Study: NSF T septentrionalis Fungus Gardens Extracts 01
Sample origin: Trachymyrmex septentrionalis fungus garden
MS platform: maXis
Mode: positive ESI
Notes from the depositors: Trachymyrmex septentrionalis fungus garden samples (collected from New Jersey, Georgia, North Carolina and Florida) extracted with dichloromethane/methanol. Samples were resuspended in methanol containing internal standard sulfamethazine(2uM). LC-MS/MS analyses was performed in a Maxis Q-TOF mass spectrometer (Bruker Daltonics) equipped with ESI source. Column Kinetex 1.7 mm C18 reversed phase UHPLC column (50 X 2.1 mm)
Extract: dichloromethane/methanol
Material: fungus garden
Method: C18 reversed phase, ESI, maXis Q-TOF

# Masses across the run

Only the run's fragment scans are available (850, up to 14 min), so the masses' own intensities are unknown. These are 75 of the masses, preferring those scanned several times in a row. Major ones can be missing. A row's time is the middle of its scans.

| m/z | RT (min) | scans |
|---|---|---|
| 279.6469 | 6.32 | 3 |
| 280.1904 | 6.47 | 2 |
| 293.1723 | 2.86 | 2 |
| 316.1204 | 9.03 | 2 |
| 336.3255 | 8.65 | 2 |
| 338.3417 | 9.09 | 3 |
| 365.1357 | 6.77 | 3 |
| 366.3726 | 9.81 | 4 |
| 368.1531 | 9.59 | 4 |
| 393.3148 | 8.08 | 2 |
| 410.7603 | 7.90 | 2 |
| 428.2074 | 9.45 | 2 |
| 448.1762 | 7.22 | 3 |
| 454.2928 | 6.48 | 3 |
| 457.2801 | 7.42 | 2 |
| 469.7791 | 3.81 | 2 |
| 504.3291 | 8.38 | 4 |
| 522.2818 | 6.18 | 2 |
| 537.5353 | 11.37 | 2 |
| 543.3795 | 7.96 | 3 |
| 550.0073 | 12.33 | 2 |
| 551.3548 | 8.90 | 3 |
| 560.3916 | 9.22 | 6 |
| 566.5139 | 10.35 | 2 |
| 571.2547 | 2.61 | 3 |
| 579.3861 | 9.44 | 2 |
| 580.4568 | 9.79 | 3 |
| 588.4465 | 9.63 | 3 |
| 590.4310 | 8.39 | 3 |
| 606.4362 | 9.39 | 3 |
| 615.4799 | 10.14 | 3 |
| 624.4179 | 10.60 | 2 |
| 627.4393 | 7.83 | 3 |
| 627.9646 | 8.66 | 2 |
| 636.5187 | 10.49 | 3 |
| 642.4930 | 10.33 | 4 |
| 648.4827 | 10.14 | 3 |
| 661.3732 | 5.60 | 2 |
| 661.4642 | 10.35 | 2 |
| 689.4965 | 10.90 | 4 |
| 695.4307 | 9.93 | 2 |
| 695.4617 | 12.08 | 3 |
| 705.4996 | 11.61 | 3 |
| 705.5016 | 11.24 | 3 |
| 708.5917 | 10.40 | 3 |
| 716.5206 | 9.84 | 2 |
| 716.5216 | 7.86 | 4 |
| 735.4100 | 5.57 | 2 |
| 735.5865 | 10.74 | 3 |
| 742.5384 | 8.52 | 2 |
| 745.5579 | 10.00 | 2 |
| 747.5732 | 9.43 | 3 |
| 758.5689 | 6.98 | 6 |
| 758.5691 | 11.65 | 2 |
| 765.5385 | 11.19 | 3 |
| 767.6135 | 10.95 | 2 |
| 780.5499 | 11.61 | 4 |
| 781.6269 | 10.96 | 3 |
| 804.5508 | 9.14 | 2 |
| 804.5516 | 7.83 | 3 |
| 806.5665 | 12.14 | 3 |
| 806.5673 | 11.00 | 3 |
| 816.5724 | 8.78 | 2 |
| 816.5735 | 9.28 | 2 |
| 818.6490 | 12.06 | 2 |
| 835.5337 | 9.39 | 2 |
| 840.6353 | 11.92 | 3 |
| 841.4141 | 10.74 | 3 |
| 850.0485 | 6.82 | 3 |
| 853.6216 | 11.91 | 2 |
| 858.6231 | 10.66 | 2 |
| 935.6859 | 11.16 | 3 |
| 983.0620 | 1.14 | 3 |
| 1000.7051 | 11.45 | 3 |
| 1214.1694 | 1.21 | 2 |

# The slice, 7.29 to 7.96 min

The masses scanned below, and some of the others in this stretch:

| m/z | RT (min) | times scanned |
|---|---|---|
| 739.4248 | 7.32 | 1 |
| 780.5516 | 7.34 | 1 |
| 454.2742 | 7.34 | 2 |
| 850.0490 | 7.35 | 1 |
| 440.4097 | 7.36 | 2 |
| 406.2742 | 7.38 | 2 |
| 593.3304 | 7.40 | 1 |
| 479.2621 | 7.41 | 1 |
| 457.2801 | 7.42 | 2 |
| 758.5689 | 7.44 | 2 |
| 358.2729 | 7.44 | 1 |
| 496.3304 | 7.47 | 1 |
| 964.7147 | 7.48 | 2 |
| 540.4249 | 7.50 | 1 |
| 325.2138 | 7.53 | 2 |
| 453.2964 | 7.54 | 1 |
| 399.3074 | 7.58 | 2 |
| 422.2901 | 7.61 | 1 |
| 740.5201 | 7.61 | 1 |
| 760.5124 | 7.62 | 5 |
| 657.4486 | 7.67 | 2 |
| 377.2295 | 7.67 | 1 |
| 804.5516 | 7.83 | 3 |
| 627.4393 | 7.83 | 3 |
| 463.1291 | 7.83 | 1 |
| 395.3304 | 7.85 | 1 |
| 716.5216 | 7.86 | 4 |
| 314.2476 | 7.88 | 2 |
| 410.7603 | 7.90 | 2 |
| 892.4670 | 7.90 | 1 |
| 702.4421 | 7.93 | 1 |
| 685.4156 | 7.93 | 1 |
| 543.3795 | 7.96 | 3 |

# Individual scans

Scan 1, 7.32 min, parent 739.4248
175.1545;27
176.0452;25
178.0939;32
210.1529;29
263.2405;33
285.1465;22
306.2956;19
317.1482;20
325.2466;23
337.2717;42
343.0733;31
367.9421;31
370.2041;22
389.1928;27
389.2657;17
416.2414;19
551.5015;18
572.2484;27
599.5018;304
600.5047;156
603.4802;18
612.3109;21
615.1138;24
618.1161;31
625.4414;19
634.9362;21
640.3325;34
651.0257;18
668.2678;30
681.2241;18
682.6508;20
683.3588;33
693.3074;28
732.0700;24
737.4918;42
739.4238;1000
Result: Ion formula probably C37H64NaO13+. Another ion of the same compound would help confirm this.

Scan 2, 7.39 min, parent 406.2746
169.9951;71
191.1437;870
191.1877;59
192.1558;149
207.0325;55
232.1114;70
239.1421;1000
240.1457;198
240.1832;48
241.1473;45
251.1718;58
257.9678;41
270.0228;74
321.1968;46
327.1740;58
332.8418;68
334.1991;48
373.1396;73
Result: Ion formula probably C27H36NO2+. A better scan would help confirm this.
Assigned peaks:
  m/z 191.1437 C13H19O+
  m/z 232.1114 C17H14N+
  m/z 239.1421 C17H19O+

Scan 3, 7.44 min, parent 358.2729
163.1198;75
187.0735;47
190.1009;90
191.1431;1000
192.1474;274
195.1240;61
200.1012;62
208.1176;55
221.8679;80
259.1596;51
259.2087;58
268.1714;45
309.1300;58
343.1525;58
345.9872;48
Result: Ion formula probably C23H36NO2+. A better scan would help confirm this.
Assigned peaks:
  m/z 191.1431 C13H19O+

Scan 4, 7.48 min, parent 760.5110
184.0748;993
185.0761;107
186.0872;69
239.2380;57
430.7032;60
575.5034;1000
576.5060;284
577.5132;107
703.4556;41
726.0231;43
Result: PS 34:2, C40H74NO10P, [M+H]+; phosphatidylserine by its class-specific fragments.
Assigned peaks:
  m/z 575.5034 C37H67O4+
  m/z 703.4556 C37H68O10P+ (C3H7N lost)

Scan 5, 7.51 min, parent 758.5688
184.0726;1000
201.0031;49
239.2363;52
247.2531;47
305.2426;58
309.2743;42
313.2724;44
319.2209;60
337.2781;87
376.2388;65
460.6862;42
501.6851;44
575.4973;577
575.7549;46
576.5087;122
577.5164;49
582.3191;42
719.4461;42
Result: Level 3: PC 34:2 | C42H80NO8P | [M+H]+.
Assigned peaks:
  m/z 184.0726 C5H15NO4P+
  m/z 239.2363 C16H31O+
  m/z 313.2724 C19H37O3+
  m/z 576.5087 C33H71NO4P+
  m/z 577.5164 C37H69O4+

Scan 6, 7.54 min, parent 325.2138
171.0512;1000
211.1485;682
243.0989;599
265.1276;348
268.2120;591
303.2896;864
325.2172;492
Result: Composition C20H30NaO2+; not identified further. Another ion of the same compound would help confirm this. Some main peaks are unassigned, so the spectrum may be mixed.

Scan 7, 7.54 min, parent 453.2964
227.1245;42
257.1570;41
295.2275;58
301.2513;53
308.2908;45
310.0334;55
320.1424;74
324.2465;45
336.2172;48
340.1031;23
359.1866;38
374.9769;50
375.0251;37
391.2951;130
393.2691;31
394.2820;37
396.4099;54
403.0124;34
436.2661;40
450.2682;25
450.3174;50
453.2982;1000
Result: Composition C27H42NaO4+; not identified further. Another ion of the same compound would help confirm this.

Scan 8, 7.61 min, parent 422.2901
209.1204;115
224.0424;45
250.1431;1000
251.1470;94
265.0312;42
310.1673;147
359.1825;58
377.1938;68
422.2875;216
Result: Ion formula probably C24H40NO5+.
Assigned peaks:
  m/z 209.1204 C15H15N+•
  m/z 250.1431 C14H20NO3+
  m/z 422.2875 precursor

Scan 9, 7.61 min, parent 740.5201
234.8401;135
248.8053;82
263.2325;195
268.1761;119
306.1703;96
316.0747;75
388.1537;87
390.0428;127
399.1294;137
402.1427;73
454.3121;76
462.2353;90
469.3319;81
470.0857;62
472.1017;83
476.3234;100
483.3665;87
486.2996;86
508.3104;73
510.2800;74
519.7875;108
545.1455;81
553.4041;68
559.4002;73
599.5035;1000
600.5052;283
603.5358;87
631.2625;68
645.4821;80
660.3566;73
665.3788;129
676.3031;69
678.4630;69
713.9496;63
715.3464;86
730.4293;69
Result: Lipid: PE 36:4 (C41H74NO8P, [M+H]+).
Assigned peaks:
  m/z 306.1703 C17H24NO4+
  m/z 486.2996 C25H45NO6P+
  m/z 599.5035 C39H67O4+
  m/z 603.5358 C39H71O4+
  m/z 645.4821 C36H70O7P+ (C5H5NO lost)

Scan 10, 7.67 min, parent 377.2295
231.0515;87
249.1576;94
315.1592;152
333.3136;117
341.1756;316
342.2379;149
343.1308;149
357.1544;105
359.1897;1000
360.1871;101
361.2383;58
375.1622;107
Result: Ion formula probably C20H34NaO5+. The call may need more than this one scan. Some main peaks are unassigned, so the spectrum may be mixed.

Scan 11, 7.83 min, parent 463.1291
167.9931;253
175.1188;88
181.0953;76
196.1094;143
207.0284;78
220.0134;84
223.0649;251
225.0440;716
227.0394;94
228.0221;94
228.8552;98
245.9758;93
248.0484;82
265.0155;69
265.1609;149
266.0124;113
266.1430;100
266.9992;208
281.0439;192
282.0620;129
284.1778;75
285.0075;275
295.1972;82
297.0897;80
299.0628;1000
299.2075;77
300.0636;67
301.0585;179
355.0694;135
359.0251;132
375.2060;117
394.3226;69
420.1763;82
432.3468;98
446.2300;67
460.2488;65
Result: Likely siloxane background ion.

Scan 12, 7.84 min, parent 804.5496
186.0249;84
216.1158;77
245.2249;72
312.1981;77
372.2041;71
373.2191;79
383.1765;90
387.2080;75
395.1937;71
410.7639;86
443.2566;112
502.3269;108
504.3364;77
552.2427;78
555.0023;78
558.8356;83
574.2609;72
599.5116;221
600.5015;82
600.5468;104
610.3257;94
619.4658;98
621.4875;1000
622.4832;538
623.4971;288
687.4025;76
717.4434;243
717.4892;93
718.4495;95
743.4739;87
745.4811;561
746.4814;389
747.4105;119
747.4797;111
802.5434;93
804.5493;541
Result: Probably PC 36:4, C44H80NO8P, as [M+Na]+.
Assigned peaks:
  m/z 443.2566 C23H40O6P+
  m/z 717.4434 C39H67NaO8P+ (C5H13N lost)
  m/z 746.4814 C41H72NaO8P+•
  m/z 747.4797 C40H71NNaO8P+•

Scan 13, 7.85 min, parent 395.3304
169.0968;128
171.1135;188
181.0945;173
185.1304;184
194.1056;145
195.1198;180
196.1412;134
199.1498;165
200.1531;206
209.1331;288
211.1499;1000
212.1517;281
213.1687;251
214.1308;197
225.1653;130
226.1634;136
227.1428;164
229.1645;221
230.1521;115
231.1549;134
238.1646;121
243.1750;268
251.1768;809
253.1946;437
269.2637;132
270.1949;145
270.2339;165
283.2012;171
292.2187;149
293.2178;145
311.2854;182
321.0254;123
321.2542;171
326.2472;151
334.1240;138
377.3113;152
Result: Ion formula probably C28H43O+. Some main peaks are unassigned, so the spectrum may be mixed.

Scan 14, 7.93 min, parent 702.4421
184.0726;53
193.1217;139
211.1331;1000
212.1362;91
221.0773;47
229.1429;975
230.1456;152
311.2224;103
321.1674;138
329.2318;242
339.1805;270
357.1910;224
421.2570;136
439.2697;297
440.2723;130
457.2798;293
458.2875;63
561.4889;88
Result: Likely formula C36H60O12 ([M+NH4]+, ion C36H64NO12+).
Assigned peaks:
  m/z 193.1217 C12H17O2+
  m/z 211.1331 C12H19O3+
  m/z 229.1429 C12H21O4+
  m/z 311.2224 C18H31O4+
  m/z 329.2318 C18H33O5+
  m/z 339.1805 C18H27O6+
  m/z 357.1910 C18H29O7+
  m/z 421.2570 C24H37O6+
  m/z 439.2697 C24H39O7+
  m/z 457.2798 C24H41O8+

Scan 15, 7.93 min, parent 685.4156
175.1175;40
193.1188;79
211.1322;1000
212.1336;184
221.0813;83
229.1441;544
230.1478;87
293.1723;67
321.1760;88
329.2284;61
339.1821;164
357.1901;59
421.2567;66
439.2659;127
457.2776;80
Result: Comes out with scan 14, and together they fit one molecule, C36H60O12, as [M+NH4]+ there and [M+H]+ here. The ion is then C36H61O12+.
Assigned peaks:
  m/z 211.1322 C12H19O3+
  m/z 221.0813 C12H13O4+
  m/z 229.1441 C12H21O4+
  m/z 357.1901 C18H29O7+
  m/z 421.2567 C24H37O6+
  m/z 457.2776 C24H41O8+

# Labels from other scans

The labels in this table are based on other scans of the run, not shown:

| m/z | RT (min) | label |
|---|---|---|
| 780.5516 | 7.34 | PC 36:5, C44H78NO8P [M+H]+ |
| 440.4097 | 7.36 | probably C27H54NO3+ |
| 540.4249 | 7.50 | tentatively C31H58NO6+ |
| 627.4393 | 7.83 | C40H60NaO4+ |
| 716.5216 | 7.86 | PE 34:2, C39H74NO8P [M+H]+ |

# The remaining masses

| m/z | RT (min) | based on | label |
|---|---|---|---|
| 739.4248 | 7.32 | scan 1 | tentatively C37H64NaO13+ |
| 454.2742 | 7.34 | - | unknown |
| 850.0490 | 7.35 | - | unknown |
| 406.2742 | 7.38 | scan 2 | tentatively C27H36NO2+ |
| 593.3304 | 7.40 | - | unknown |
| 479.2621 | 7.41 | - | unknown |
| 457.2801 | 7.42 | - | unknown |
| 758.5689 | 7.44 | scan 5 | PC 34:2, C42H80NO8P [M+H]+ |
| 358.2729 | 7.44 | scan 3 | tentatively C23H36NO2+ |
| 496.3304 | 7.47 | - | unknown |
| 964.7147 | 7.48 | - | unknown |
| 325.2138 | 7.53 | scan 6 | probably C20H30NaO2+ (the spectrum may be mixed) |
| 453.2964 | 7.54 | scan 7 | probably C27H42NaO4+ |
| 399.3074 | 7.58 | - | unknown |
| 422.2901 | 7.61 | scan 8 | tentatively C24H40NO5+ |
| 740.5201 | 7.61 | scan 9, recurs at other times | PE 36:4, C41H74NO8P [M+H]+ (perhaps background, or a peak's tail) |
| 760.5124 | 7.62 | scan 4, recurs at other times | PS 34:2, C40H74NO10P [M+H]+ (perhaps background, or a peak's tail) |
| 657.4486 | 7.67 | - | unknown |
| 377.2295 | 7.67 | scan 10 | tentatively C20H34NaO5+ (the spectrum may be mixed) |
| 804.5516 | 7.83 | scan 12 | likely PC 36:4, C44H80NO8P [M+Na]+ |
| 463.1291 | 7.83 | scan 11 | probably a siloxane background ion |
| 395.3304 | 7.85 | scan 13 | tentatively C28H43O+ (the spectrum may be mixed) |
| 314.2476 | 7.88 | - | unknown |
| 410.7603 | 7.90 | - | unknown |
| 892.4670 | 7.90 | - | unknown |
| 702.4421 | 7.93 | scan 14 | probably C36H60O12 [M+NH4]+ |
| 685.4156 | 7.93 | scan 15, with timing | probably [M+H]+ of the molecule that gives 702.4421 (C36H60O12) |
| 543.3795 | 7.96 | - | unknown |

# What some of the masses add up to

- At 7.93 min, 2 masses probably come from one molecule, C36H60O12: 702.4421 [M+NH4]+ and 685.4156 [M+H]+.